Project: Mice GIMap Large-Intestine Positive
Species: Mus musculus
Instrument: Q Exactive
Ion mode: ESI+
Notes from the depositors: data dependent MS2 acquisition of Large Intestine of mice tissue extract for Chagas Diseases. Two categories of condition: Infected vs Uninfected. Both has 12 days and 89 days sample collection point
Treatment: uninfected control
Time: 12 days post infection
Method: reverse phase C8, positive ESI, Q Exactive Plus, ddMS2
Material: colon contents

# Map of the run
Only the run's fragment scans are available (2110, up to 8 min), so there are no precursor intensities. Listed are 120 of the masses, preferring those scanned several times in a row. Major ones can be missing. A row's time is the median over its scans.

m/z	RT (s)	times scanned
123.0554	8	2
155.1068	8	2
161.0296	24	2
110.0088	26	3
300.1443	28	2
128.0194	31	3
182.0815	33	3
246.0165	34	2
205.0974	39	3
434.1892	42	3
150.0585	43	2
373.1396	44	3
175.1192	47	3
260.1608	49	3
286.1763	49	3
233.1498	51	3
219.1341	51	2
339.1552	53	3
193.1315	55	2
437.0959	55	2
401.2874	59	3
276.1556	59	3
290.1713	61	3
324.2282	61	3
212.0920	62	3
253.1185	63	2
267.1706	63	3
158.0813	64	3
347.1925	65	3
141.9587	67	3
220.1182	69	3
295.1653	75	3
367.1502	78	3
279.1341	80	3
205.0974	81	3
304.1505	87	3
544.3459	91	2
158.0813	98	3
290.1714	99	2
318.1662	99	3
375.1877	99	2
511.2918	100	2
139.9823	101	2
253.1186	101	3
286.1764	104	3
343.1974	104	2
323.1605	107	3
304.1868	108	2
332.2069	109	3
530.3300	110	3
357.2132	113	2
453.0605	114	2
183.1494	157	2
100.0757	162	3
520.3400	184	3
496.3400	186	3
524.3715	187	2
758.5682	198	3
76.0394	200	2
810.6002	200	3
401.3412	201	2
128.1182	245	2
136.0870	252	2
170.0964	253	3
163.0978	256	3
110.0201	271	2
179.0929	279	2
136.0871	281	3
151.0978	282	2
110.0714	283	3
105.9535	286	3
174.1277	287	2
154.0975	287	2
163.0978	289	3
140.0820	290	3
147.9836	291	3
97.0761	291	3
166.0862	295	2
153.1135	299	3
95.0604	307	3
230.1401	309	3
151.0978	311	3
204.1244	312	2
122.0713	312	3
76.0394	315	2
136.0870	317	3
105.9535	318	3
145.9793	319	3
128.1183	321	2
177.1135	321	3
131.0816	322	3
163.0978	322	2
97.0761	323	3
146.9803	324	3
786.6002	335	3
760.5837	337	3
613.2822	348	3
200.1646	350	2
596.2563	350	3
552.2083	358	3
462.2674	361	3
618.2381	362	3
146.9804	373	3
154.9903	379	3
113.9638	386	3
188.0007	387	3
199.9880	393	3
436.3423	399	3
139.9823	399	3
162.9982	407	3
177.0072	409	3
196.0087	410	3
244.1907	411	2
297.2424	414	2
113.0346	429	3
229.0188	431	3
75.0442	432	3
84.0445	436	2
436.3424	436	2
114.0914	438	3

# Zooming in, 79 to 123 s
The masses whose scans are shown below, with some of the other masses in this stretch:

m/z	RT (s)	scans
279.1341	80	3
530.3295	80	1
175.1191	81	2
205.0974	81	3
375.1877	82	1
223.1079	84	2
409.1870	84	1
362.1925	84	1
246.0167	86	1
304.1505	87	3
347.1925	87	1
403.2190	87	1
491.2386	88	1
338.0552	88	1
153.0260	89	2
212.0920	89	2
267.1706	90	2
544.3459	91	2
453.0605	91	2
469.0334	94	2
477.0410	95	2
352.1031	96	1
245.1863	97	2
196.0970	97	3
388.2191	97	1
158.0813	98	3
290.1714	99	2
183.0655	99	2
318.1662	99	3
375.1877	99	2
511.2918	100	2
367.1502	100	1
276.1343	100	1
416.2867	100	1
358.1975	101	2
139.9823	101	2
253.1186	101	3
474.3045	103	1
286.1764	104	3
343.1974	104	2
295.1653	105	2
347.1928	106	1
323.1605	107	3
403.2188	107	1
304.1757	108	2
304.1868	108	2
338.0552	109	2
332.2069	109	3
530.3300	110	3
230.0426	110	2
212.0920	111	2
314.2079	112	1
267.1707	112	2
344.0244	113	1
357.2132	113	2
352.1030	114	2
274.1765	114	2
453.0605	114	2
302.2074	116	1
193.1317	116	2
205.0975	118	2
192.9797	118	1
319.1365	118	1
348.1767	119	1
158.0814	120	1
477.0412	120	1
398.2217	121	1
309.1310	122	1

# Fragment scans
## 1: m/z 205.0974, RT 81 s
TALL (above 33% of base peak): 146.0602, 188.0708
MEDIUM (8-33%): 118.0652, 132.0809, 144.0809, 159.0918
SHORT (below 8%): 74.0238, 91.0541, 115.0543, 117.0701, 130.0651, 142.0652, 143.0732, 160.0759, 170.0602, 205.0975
[M+H]+ of Tryptophan (C11H12N2O2); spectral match. NC(Cc1c[nH]c2ccccc12)C(=O)O. Compound class: Indoles and derivatives.
Peak assignments: m/z 205.0975 C11H13N2O2+ precursor; m/z 188.0708 C11H10NO2+ (loss of NH3); m/z 170.0602 C11H8NO+ (loss of H2O + NH3); m/z 160.0759 C10H10NO+ (loss of CH3NO); m/z 159.0918 C10H11N2+ tryptophan immonium; m/z 146.0602 C9H8NO+ (loss of C2H5NO); m/z 144.0809 C10H10N+ (loss of CH3NO2); m/z 142.0652 C10H8N+ (loss of CH5NO2); m/z 132.0809 C9H10N+ (loss of C2H3NO2); m/z 130.0651 C9H8N+ indolylmethyl (quinolinium); m/z 118.0652 C8H8N+ (loss of C3H5NO2); m/z 117.0701 C9H9+ (loss of C2H4N2O2); m/z 115.0543 C9H7+ (loss of C2H6N2O2); m/z 91.0541 C7H7+ (loss of C4H6N2O2); m/z 74.0238 C2H4NO2+ (loss of C9H9N)

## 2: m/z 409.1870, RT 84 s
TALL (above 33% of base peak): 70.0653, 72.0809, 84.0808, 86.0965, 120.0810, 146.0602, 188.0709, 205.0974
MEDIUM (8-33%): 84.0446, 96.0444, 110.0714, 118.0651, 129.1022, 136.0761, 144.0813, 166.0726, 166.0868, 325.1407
Elutes with scan 1, and together they fit one molecule, C11H12N2O2, as [M+H]+ there and [2M+H]+ here. So this ion is probably C22H25N4O4+.
Peak assignments: m/z 205.0974 C11H13N2O2+; m/z 188.0709 C11H10NO2+; m/z 166.0868 C9H12NO2+; m/z 146.0602 C9H8NO+; m/z 144.0813 C10H10N+; m/z 136.0761 C8H10NO+; m/z 129.1022 C6H13N2O+; m/z 120.0810 C8H10N+; m/z 118.0651 C8H8N+; m/z 110.0714 C5H8N3+; m/z 96.0444 C5H6NO+; m/z 86.0965 C5H12N+; m/z 84.0808 C5H10N+; m/z 84.0446 C4H6NO+; m/z 72.0809 C4H10N+; m/z 70.0653 C4H8N+

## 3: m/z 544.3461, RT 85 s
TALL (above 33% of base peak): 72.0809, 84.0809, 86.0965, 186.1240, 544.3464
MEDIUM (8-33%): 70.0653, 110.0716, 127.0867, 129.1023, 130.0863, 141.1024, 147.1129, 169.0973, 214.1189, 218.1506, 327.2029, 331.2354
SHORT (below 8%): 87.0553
Likely formula C24H45N7O7 ([M+H]+, ion C24H46N7O7+). (p = 0.98). Likely class: Carboxylic acids and derivatives.
Ranked candidates for C24H45N7O7 [M+H]+: 0.11 CCC(C)C(NC(=O)C(NC(=O)C(N)CC(N)=O)C(C)C)C(=O)NC(C)C(=O)NC(CCCCN)C(=O)O (in silico); 0.89 other
Peak assignments: m/z 544.3464 C24H46N7O7+ precursor; m/z 327.2029 C15H27N4O4+; m/z 218.1506 C9H20N3O3+; m/z 214.1189 C9H16N3O3+; m/z 186.1240 C8H16N3O2+; m/z 169.0973 C8H13N2O2+; m/z 147.1129 C6H15N2O2+; m/z 141.1024 C7H13N2O+; m/z 130.0863 C6H12NO2+; m/z 129.1023 C6H13N2O+; m/z 127.0867 C6H11N2O+; m/z 110.0716 C5H8N3+; m/z 87.0553 C3H7N2O+; m/z 86.0965 C5H12N+; m/z 84.0809 C5H10N+; m/z 72.0809 C4H10N+; m/z 70.0653 C4H8N+

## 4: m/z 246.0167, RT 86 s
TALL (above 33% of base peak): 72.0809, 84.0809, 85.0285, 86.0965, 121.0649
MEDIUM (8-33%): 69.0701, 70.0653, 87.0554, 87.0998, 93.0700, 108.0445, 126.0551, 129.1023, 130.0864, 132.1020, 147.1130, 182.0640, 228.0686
Low-mass fragments fit 126.0551 C6H8NO2+, 108.0445 C6H6NO+, 93.0700 C7H9+, 87.0554 C3H7N2O+, 85.0285 C4H5O2+, 70.0653 C4H8N+. Formula: undetermined. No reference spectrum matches.

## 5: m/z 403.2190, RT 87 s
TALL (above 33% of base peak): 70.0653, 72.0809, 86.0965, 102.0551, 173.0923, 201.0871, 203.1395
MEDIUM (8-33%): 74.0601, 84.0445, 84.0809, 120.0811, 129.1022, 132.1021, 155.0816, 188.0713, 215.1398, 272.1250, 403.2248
Likely formula C17H30N4O7 ([M+H]+, ion C17H31N4O7+). (p = 0.91). Likely class: Polypeptides.
Peak assignments: m/z 272.1250 C11H18N3O5+ (loss of C6H13NO2); m/z 215.1398 C10H19N2O3+ (loss of C7H12N2O4); m/z 203.1395 C9H19N2O3+; m/z 201.0871 C8H13N2O4+; m/z 188.0713 C11H10NO2+; m/z 173.0923 C7H13N2O3+; m/z 155.0816 C7H11N2O2+; m/z 132.1021 C6H14NO2+; m/z 129.1022 C6H13N2O+; m/z 120.0811 C8H10N+; m/z 102.0551 C4H8NO2+; m/z 86.0965 C5H12N+; m/z 84.0809 C5H10N+; m/z 84.0445 C4H6NO+; m/z 74.0601 C3H8NO+; m/z 72.0809 C4H10N+; m/z 70.0653 C4H8N+

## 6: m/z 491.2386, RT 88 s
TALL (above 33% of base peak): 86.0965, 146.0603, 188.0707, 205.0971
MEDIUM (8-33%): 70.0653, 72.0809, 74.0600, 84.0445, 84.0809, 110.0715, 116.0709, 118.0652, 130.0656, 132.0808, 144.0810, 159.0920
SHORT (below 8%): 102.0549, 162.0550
Tentative formulas, best first: C25H35N2O8+ 0.60. Assuming C25H35N2O8+: fragments: 205.0971 C11H13N2O2+, 188.0707 C11H10NO2+, 159.0920 C10H11N2+, 146.0603 C9H8NO+, 144.0810 C10H10N+, 132.0808 C9H10N+, 130.0656 C9H8N+, 118.0652 C8H8N+, 116.0709 C5H10NO2+, 102.0549 C4H8NO2+, 86.0965 C5H12N+, 84.0809 C5H10N+, 84.0445 C4H6NO+, 74.0600 C3H8NO+, 72.0809 C4H10N+, 70.0653 C4H8N+. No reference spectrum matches.

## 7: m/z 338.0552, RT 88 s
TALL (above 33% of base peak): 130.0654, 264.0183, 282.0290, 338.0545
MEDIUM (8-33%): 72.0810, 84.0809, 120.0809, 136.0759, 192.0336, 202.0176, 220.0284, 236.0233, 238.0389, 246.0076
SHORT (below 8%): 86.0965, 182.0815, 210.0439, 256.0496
Low-mass fragments fit 136.0759 C8H10NO+, 130.0654 C9H8N+, 120.0809 C8H10N+, 86.0965 C5H12N+, 84.0809 C5H10N+, 72.0810 C4H10N+. Formula: undetermined. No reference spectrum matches.

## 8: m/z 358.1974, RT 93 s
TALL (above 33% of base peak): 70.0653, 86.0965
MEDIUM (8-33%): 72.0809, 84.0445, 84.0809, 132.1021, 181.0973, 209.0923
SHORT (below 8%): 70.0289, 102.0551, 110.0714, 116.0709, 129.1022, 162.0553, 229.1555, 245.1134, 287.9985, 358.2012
Likely formula C16H27N3O6 ([M+H]+, ion C16H28N3O6+). (p = 0.95). Likely class: Carboxylic acids and derivatives.
Ranked candidates for C16H27N3O6 [M+H]+: 0.12 Pro-Glu-Ile, CCC(C)C(NC(=O)C(CCC(=O)O)NC(=O)C1CCCN1)C(=O)O; 0.03 Glu-Ile-Pro, CCC(C)C(NC(=O)C(N)CCC(=O)O)C(=O)N1CCCC1C(=O)O; 0.85 other
Peak assignments: m/z 358.2012 C16H28N3O6+ precursor; m/z 245.1134 C10H17N2O5+ (loss of C6H11NO); m/z 229.1555 C11H21N2O3+ (loss of C5H7NO3); m/z 209.0923 C10H13N2O3+ (loss of C6H15NO3); m/z 181.0973 C9H13N2O2+ (loss of C7H15NO4); m/z 132.1021 C6H14NO2+; m/z 129.1022 C6H13N2O+; m/z 116.0709 C5H10NO2+; m/z 110.0714 C5H8N3+; m/z 86.0965 C5H12N+; m/z 84.0809 C5H10N+; m/z 84.0445 C4H6NO+; m/z 72.0809 C4H10N+; m/z 70.0653 C4H8N+; m/z 70.0289 C3H4NO+

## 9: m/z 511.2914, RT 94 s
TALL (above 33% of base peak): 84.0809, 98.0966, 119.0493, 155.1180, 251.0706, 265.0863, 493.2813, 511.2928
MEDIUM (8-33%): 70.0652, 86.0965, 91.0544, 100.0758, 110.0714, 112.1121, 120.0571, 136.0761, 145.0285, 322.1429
Likely formula C28H38N4O5 ([M+H]+, ion C28H39N4O5+). (p = 0.91).
Peak assignments: m/z 511.2928 C28H39N4O5+ precursor; m/z 493.2813 C28H37N4O4+ (loss of H2O); m/z 322.1429 C18H18N4O2+•; m/z 265.0863 C17H13O3+; m/z 251.0706 C16H11O3+; m/z 155.1180 C8H15N2O+; m/z 145.0285 C9H5O2+; m/z 136.0761 C8H10NO+; m/z 120.0571 C8H8O+•; m/z 119.0493 C8H7O+; m/z 112.1121 C7H14N+; m/z 110.0714 C5H8N3+; m/z 100.0758 C5H10NO+; m/z 98.0966 C6H12N+; m/z 91.0544 C7H7+; m/z 86.0965 C5H12N+; m/z 84.0809 C5H10N+; m/z 70.0652 C4H8N+

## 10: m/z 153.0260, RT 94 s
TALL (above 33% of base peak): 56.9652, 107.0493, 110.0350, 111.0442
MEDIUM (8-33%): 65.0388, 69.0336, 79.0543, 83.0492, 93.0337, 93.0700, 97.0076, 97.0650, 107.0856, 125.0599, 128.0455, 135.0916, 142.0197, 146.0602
Low-mass fragments fit 107.0493 C7H7O+, 93.0337 C6H5O+, 79.0543 C6H7+. Formula: undetermined. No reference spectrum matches.

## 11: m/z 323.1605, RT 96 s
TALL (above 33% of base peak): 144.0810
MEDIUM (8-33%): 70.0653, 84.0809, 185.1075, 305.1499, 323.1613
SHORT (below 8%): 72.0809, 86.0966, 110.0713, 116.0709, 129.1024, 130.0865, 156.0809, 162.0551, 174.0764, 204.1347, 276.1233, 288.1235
Likely formula C16H22N2O5 ([M+H]+, ion C16H23N2O5+). (p = 0.93).
Ranked candidates for C16H22N2O5 [M+H]+: 0.07 OCC1OC(O)C(NCCc2c[nH]c3ccccc23)C(O)C1O (in silico); 0.06 NCCc1cn(C2OC(CO)C(O)C(O)C2O)c2ccccc12; 0.03 OCC1OC(NCCc2c[nH]c3ccccc23)C(O)C(O)C1O (in silico); 0.84 other
Peak assignments: m/z 323.1613 C16H23N2O5+ precursor; m/z 305.1499 C16H21N2O4+ (loss of H2O); m/z 288.1235 C16H18NO4+ (loss of H2O + NH3); m/z 276.1233 C15H18NO4+ (loss of CH5NO); m/z 185.1075 C12H13N2+ (loss of C4H10O5); m/z 174.0764 C7H12NO4+ (loss of C9H11NO); m/z 156.0809 C11H10N+ (loss of C5H13NO5); m/z 144.0810 C10H10N+ (loss of C6H13NO5); m/z 116.0709 C5H10NO2+; m/z 86.0966 C5H12N+; m/z 84.0809 C5H10N+; m/z 72.0809 C4H10N+; m/z 70.0653 C4H8N+

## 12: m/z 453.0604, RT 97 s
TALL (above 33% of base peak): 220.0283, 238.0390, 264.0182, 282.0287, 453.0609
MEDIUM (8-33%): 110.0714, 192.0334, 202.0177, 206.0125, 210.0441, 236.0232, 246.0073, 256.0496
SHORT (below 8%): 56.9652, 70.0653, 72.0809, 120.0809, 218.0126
Low-mass fragments fit 120.0809 C8H10N+, 110.0714 C5H8N3+, 72.0809 C4H10N+, 70.0653 C4H8N+. Formula: undetermined. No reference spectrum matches.

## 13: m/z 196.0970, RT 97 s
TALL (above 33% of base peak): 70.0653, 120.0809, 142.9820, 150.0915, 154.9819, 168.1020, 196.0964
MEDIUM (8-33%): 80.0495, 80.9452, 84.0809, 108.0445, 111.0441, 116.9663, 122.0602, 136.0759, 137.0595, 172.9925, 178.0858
Ion formula C10H14NO3+; adduct and structure open. A better scan would help confirm this. (p = 0.94).
Peak assignments: m/z 196.0964 C10H14NO3+ precursor; m/z 178.0858 C10H12NO2+ (loss of H2O); m/z 168.1020 C9H14NO2+ (loss of CO); m/z 150.0915 C9H12NO+ (loss of CH2O2); m/z 137.0595 C8H9O2+ (loss of C2H5NO); m/z 136.0759 C8H10NO+ (loss of C2H4O2); m/z 122.0602 C7H8NO+ (loss of C3H6O2); m/z 120.0809 C8H10N+ (loss of C2H4O3); m/z 111.0441 C6H7O2+ (loss of C4H7NO); m/z 108.0445 C6H6NO+ (loss of C4H8O2); m/z 84.0809 C5H10N+ (loss of C5H4O3); m/z 80.0495 C5H6N+ (loss of C5H8O3); m/z 70.0653 C4H8N+ (loss of C6H6O3)

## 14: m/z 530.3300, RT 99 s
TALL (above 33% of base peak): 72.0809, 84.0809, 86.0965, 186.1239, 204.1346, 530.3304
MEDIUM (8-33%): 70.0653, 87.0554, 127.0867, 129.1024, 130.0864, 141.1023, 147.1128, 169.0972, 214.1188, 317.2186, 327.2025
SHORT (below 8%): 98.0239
Likely formula C23H43N7O7 ([M+H]+, ion C23H44N7O7+). (p = 1.00). Likely class: Polypeptides.
Peak assignments: m/z 530.3304 C23H44N7O7+ precursor; m/z 327.2025 C15H27N4O4+; m/z 317.2186 C14H29N4O4+; m/z 214.1188 C9H16N3O3+; m/z 204.1346 C8H18N3O3+; m/z 186.1239 C8H16N3O2+; m/z 169.0972 C8H13N2O2+; m/z 147.1128 C6H15N2O2+; m/z 141.1023 C7H13N2O+; m/z 130.0864 C6H12NO2+; m/z 129.1024 C6H13N2O+; m/z 127.0867 C6H11N2O+; m/z 98.0239 C4H4NO2+; m/z 87.0554 C3H7N2O+; m/z 86.0965 C5H12N+; m/z 84.0809 C5H10N+; m/z 72.0809 C4H10N+; m/z 70.0653 C4H8N+

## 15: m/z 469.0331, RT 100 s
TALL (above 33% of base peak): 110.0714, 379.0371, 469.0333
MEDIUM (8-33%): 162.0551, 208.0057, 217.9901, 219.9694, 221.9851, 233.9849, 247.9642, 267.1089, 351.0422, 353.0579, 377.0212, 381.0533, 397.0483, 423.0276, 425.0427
Precursor loses CO2 to 425.0427, CH2O2 to 423.0276. Low-mass fragments fit 110.0714 C5H8N3+. Formula: undetermined. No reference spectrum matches.

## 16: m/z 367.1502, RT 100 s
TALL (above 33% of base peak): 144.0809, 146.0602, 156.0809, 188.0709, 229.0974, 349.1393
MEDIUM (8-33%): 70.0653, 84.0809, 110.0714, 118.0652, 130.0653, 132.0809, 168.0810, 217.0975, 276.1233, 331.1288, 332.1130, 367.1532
Level 3: C17H22N2O7 | [M+H]+ | 1-beta-D-Glucopyranosyl-L-tryptophan or isomer | c1cccc2c1c(CC(N)C(=O)O)cn2C1OC(CO)C(O)C(O)C1O. (Nucleosides, nucleotides, and analogues / Nucleoside and nucleotide analogues).
Peak assignments: m/z 367.1532 C17H23N2O7+ precursor; m/z 332.1130 C17H18NO6+ (loss of H2O + NH3); m/z 276.1233 C15H18NO4+ (loss of C2H5NO3); m/z 229.0974 C13H13N2O2+ (loss of C4H10O5); m/z 188.0709 C11H10NO2+ (loss of C6H13NO5); m/z 168.0810 C12H10N+ (loss of C5H13NO7); m/z 156.0809 C11H10N+; m/z 146.0602 C9H8NO+; m/z 144.0809 C10H10N+; m/z 132.0809 C9H10N+; m/z 130.0653 C9H8N+; m/z 118.0652 C8H8N+

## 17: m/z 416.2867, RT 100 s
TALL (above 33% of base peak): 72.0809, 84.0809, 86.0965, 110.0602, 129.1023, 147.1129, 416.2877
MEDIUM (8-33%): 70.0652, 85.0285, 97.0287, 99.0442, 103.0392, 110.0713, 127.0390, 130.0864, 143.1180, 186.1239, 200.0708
Likely formula C19H37N5O5 ([M+H]+, ion C19H38N5O5+). (p = 0.94). Likely class: Polypeptides.
Peak assignments: m/z 416.2877 C19H38N5O5+ precursor; m/z 200.0708 C12H10NO2+; m/z 186.1239 C8H16N3O2+; m/z 147.1129 C6H15N2O2+; m/z 143.1180 C7H15N2O+; m/z 130.0864 C6H12NO2+; m/z 129.1023 C6H13N2O+; m/z 127.0390 C6H7O3+; m/z 110.0713 C5H8N3+; m/z 110.0602 C6H8NO+; m/z 103.0392 C4H7O3+; m/z 99.0442 C5H7O2+; m/z 97.0287 C5H5O2+; m/z 86.0965 C5H12N+; m/z 85.0285 C4H5O2+; m/z 84.0809 C5H10N+; m/z 72.0809 C4H10N+; m/z 70.0652 C4H8N+

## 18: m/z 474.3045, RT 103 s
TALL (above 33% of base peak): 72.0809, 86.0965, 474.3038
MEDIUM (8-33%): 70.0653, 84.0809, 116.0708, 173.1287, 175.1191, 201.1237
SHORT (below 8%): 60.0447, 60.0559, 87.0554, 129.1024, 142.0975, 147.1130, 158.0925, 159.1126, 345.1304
Low-mass fragments fit 173.1287 C8H17N2O2+, 159.1126 C7H15N2O2+, 158.0925 C6H12N3O2+, 147.1130 C6H15N2O2+, 142.0975 C6H12N3O+, 129.1024 C6H13N2O+, 116.0708 C5H10NO2+, 87.0554 C3H7N2O+, 86.0965 C5H12N+, 84.0809 C5H10N+, 72.0809 C4H10N+, 70.0653 C4H8N+, 60.0447 C2H6NO+. Formula: undetermined. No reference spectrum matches.

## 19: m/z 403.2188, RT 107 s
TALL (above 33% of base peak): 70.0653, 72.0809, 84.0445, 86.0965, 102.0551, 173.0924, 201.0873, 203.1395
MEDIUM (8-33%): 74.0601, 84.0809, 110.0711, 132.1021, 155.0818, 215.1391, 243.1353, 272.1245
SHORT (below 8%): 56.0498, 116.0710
Likely formula C17H30N4O7 ([M+H]+, ion C17H31N4O7+). (p = 0.97). Likely class: Polypeptides.
Peak assignments: m/z 272.1245 C11H18N3O5+ (loss of C6H13NO2); m/z 215.1391 C10H19N2O3+ (loss of C7H12N2O4); m/z 203.1395 C9H19N2O3+; m/z 201.0873 C8H13N2O4+; m/z 173.0924 C7H13N2O3+; m/z 155.0818 C7H11N2O2+; m/z 132.1021 C6H14NO2+; m/z 116.0710 C5H10NO2+; m/z 110.0711 C5H8N3+; m/z 102.0551 C4H8NO2+; m/z 86.0965 C5H12N+; m/z 84.0809 C5H10N+; m/z 84.0445 C4H6NO+; m/z 74.0601 C3H8NO+; m/z 72.0809 C4H10N+; m/z 70.0653 C4H8N+; m/z 56.0498 C3H6N+

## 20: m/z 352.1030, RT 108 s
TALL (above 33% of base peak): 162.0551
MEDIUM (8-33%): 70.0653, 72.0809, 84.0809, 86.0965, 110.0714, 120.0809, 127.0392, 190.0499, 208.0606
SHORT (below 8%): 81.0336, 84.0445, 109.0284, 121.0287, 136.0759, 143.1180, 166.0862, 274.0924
Ion formula C16H18NO8+; adduct and structure open. (p = 0.99).
Peak assignments: m/z 208.0606 C10H10NO4+ (loss of C6H8O4); m/z 190.0499 C10H8NO3+ (loss of C6H10O5); m/z 166.0862 C9H12NO2+ (loss of C7H6O6); m/z 162.0551 C9H8NO2+ (loss of C7H10O6); m/z 136.0759 C8H10NO+; m/z 127.0392 C6H7O3+; m/z 121.0287 C7H5O2+; m/z 120.0809 C8H10N+; m/z 109.0284 C6H5O2+; m/z 86.0965 C5H12N+; m/z 84.0809 C5H10N+; m/z 84.0445 C4H6NO+; m/z 81.0336 C5H5O+; m/z 72.0809 C4H10N+; m/z 70.0653 C4H8N+

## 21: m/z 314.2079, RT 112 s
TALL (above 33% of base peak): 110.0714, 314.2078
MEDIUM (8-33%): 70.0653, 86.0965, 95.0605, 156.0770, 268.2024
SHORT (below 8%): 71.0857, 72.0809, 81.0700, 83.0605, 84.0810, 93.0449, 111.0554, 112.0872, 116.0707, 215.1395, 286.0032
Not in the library, but it fragments like a known compound (CCCCCCCCC(=O)NC(Cc1c[nH]cn1)C(=O)O) offset by +18.0106 = +H2O. 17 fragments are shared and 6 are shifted. Ion formula C15H28N3O4+. Probably water added: a hydrated form, or a less dehydrated ion of the same compound; the site is not known. The formula is firmer than the structure.
Peak assignments: m/z 314.2078 C15H28N3O4+ precursor; m/z 268.2024 C14H26N3O2+ (loss of CH2O2); m/z 156.0770 C6H10N3O2+ (loss of C9H18O2); m/z 116.0707 C5H10NO2+ (loss of C10H18N2O2); m/z 112.0872 C5H10N3+; m/z 111.0554 C5H7N2O+; m/z 110.0714 C5H8N3+; m/z 95.0605 C5H7N2+; m/z 93.0449 C5H5N2+; m/z 86.0965 C5H12N+; m/z 84.0810 C5H10N+; m/z 83.0605 C4H7N2+; m/z 81.0700 C6H9+; m/z 72.0809 C4H10N+; m/z 70.0653 C4H8N+

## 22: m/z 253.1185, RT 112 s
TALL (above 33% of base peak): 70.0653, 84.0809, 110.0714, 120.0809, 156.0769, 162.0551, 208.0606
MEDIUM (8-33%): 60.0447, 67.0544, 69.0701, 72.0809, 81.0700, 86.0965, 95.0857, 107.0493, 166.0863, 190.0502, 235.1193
Likely formula C12H16N2O4 ([M+H]+, ion C12H17N2O4+). (p = 0.74).
Peak assignments: m/z 208.0606 C10H10NO4+ (loss of C2H7N); m/z 190.0502 C10H8NO3+; m/z 166.0863 C9H12NO2+ (loss of C3H5NO2); m/z 162.0551 C9H8NO2+ (loss of C3H9NO2); m/z 120.0809 C8H10N+ (loss of C4H7NO4); m/z 107.0493 C7H7O+ (loss of C5H10N2O3); m/z 95.0857 C7H11+ (loss of C5H6N2O4); m/z 86.0965 C5H12N+ (loss of C7H5NO4); m/z 84.0809 C5H10N+ (loss of C7H7NO4); m/z 81.0700 C6H9+ (loss of C6H8N2O4); m/z 72.0809 C4H10N+ (loss of C8H7NO4); m/z 70.0653 C4H8N+ (loss of C8H9NO4); m/z 69.0701 C5H9+ (loss of C7H8N2O4); m/z 67.0544 C5H7+ (loss of C7H10N2O4); m/z 60.0447 C2H6NO+ (loss of C10H11NO3)

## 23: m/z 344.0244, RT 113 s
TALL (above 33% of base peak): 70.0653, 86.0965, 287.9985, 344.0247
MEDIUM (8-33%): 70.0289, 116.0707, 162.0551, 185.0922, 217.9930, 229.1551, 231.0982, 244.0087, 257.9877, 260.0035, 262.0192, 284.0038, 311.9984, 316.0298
Precursor loses CO to 316.0298, CH4O to 311.9984, C2H4O2 to 284.0038. Low-mass fragments fit 116.0707 C5H10NO2+, 86.0965 C5H12N+, 70.0653 C4H8N+, 70.0289 C3H4NO+. Tentative formulas, best first: C12H15BrN3O4+ 0.14. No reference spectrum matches.

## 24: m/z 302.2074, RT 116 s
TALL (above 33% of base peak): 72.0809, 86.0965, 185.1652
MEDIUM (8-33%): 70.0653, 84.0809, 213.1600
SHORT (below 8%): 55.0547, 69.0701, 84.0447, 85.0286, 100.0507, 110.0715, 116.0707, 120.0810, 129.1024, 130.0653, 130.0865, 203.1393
[M+H]+ of C14H27N3O4; a weak lead is Ile-Val-Ala, CCC(C)C(N)C(=O)NC(C(=O)NC(C)C(=O)O)C(C)C or something close to it. (p = 0.51).
Ranked candidates for C14H27N3O4 [M+H]+: 0.24 Ile-Val-Ala, CCC(C)C(N)C(=O)NC(C(=O)NC(C)C(=O)O)C(C)C; 0.04 Val-Ile-Ala, CCC(C)C(NC(=O)C(N)C(C)C)C(=O)NC(C)C(=O)O; 0.03 Leu-Val-Ala, CC(C)CC(N)C(=O)NC(C(=O)NC(C)C(=O)O)C(C)C; 0.69 other
Peak assignments: m/z 213.1600 C11H21N2O2+ (loss of C3H7NO2); m/z 203.1393 C9H19N2O3+ (loss of C5H9NO); m/z 185.1652 C10H21N2O+ (loss of C4H7NO3); m/z 130.0653 C9H8N+; m/z 120.0810 C8H10N+; m/z 116.0707 C5H10NO2+ (loss of C9H18N2O2); m/z 110.0715 C5H8N3+ (loss of C9H20O4); m/z 100.0507 C3H6N3O+; m/z 86.0965 C5H12N+; m/z 85.0286 C4H5O2+; m/z 84.0809 C5H10N+; m/z 72.0809 C4H10N+; m/z 70.0653 C4H8N+; m/z 69.0701 C5H9+; m/z 55.0547 C4H7+

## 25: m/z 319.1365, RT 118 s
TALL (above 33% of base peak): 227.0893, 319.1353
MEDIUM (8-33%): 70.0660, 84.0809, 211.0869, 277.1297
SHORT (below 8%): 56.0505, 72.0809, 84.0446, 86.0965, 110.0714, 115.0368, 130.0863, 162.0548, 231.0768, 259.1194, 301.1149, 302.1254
Low-mass fragments fit 130.0863 C6H12NO2+, 110.0714 C5H8N3+, 86.0965 C5H12N+, 84.0809 C5H10N+, 84.0446 C4H6NO+, 72.0809 C4H10N+. Formula: undetermined. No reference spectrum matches.

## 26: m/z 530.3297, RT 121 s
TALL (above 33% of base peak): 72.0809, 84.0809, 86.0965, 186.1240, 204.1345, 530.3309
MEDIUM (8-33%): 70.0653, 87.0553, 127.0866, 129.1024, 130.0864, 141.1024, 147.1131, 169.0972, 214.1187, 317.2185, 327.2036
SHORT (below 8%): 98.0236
Likely formula C23H43N7O7 ([M+H]+, ion C23H44N7O7+). (p = 0.99). Likely class: Polypeptides.
Peak assignments: m/z 530.3309 C23H44N7O7+ precursor; m/z 327.2036 C15H27N4O4+; m/z 317.2185 C14H29N4O4+; m/z 214.1187 C9H16N3O3+; m/z 204.1345 C8H18N3O3+; m/z 186.1240 C8H16N3O2+; m/z 169.0972 C8H13N2O2+; m/z 147.1131 C6H15N2O2+; m/z 141.1024 C7H13N2O+; m/z 130.0864 C6H12NO2+; m/z 129.1024 C6H13N2O+; m/z 127.0866 C6H11N2O+; m/z 98.0236 C4H4NO2+; m/z 87.0553 C3H7N2O+; m/z 86.0965 C5H12N+; m/z 84.0809 C5H10N+; m/z 72.0809 C4H10N+; m/z 70.0653 C4H8N+

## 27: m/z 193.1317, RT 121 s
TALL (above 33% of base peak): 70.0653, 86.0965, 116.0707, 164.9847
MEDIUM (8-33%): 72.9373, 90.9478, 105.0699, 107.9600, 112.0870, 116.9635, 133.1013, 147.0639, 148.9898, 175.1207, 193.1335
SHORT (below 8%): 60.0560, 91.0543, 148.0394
Likely formula C9H18N2O ([M+Na]+, ion C9H18N2NaO+). This ion alone may not settle the call. (p = 0.72).
Peak assignments: m/z 193.1335 C9H18N2NaO+ precursor; m/z 175.1207 C9H16N2Na+ (loss of H2O); m/z 105.0699 C8H9+; m/z 91.0543 C7H7+; m/z 86.0965 C5H12N+ (loss of C4H6NNaO); m/z 70.0653 C4H8N+ (loss of C5H10NNaO)

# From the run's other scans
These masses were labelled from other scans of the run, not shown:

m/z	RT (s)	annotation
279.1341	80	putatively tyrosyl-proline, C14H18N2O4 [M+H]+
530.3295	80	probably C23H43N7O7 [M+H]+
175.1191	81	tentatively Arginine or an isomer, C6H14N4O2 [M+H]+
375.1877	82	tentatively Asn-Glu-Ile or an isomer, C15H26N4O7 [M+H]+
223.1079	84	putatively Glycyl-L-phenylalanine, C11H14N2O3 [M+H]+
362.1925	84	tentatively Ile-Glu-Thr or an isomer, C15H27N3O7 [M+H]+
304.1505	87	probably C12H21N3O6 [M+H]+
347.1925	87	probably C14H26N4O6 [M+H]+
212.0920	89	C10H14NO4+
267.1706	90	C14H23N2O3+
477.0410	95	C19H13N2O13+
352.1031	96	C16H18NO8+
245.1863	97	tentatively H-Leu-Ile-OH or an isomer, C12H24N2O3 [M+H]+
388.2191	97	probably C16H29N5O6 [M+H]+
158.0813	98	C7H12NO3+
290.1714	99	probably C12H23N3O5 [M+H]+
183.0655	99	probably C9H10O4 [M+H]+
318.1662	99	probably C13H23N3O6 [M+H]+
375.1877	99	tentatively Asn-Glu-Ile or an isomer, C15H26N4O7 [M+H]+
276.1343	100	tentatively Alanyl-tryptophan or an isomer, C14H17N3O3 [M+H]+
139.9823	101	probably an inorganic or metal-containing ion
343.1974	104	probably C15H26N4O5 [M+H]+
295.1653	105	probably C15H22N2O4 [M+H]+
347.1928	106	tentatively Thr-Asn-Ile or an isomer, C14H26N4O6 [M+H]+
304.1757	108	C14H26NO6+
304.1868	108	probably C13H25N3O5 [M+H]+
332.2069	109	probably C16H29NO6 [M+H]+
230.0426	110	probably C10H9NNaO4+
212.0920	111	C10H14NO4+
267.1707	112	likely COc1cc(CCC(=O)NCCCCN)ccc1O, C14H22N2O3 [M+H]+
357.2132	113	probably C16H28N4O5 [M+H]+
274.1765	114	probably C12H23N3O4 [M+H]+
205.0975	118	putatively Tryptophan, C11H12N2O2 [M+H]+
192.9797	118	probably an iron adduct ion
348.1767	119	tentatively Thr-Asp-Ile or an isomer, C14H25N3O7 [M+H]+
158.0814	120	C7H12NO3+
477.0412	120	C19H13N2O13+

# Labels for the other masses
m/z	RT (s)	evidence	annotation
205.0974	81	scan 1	putatively Tryptophan, C11H12N2O2 [M+H]+
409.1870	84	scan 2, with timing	probably [2M+H]+ of the molecule that gives 205.0974 (putatively Tryptophan)
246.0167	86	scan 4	not assigned
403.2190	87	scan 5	probably C17H30N4O7 [M+H]+
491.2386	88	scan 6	not assigned
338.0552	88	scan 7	not assigned
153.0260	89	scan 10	not assigned
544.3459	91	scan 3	probably C24H45N7O7 [M+H]+
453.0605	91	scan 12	not assigned
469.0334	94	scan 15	not assigned
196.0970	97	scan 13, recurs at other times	probably C10H14NO3+ (perhaps background, or a peak's tail)
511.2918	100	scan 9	probably C28H38N4O5 [M+H]+
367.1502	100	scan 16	tentatively 1-beta-D-Glucopyranosyl-L-tryptophan or an isomer, C17H22N2O7 [M+H]+
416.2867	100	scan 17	probably C19H37N5O5 [M+H]+
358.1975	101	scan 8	probably C16H27N3O6 [M+H]+
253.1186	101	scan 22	probably C12H16N2O4 [M+H]+
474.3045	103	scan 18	not assigned
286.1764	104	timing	probably [M+H-H2O]+ of the molecule that gives 304.1868 (C13H25N3O5)
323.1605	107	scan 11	probably C16H22N2O5 [M+H]+
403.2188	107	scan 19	probably C17H30N4O7 [M+H]+
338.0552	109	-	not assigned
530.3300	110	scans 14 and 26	probably C23H43N7O7 [M+H]+
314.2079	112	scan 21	C15H28N3O4+
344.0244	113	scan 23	not assigned
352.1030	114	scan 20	C16H18NO8+
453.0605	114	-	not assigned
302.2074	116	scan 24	tentatively Ile-Val-Ala or an isomer, C14H27N3O4 [M+H]+
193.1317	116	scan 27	probably C9H18N2O [M+Na]+
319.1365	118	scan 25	not assigned
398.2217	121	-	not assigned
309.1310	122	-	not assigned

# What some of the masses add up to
- At 81 s, 2 masses probably come from one molecule, putatively Tryptophan (C11H12N2O2): 205.0974 [M+H]+ and 409.1870 [2M+H]+.
- At 108 s, 2 masses probably come from one molecule, C13H25N3O5: 304.1868 [M+H]+ and 286.1764 [M+H-H2O]+.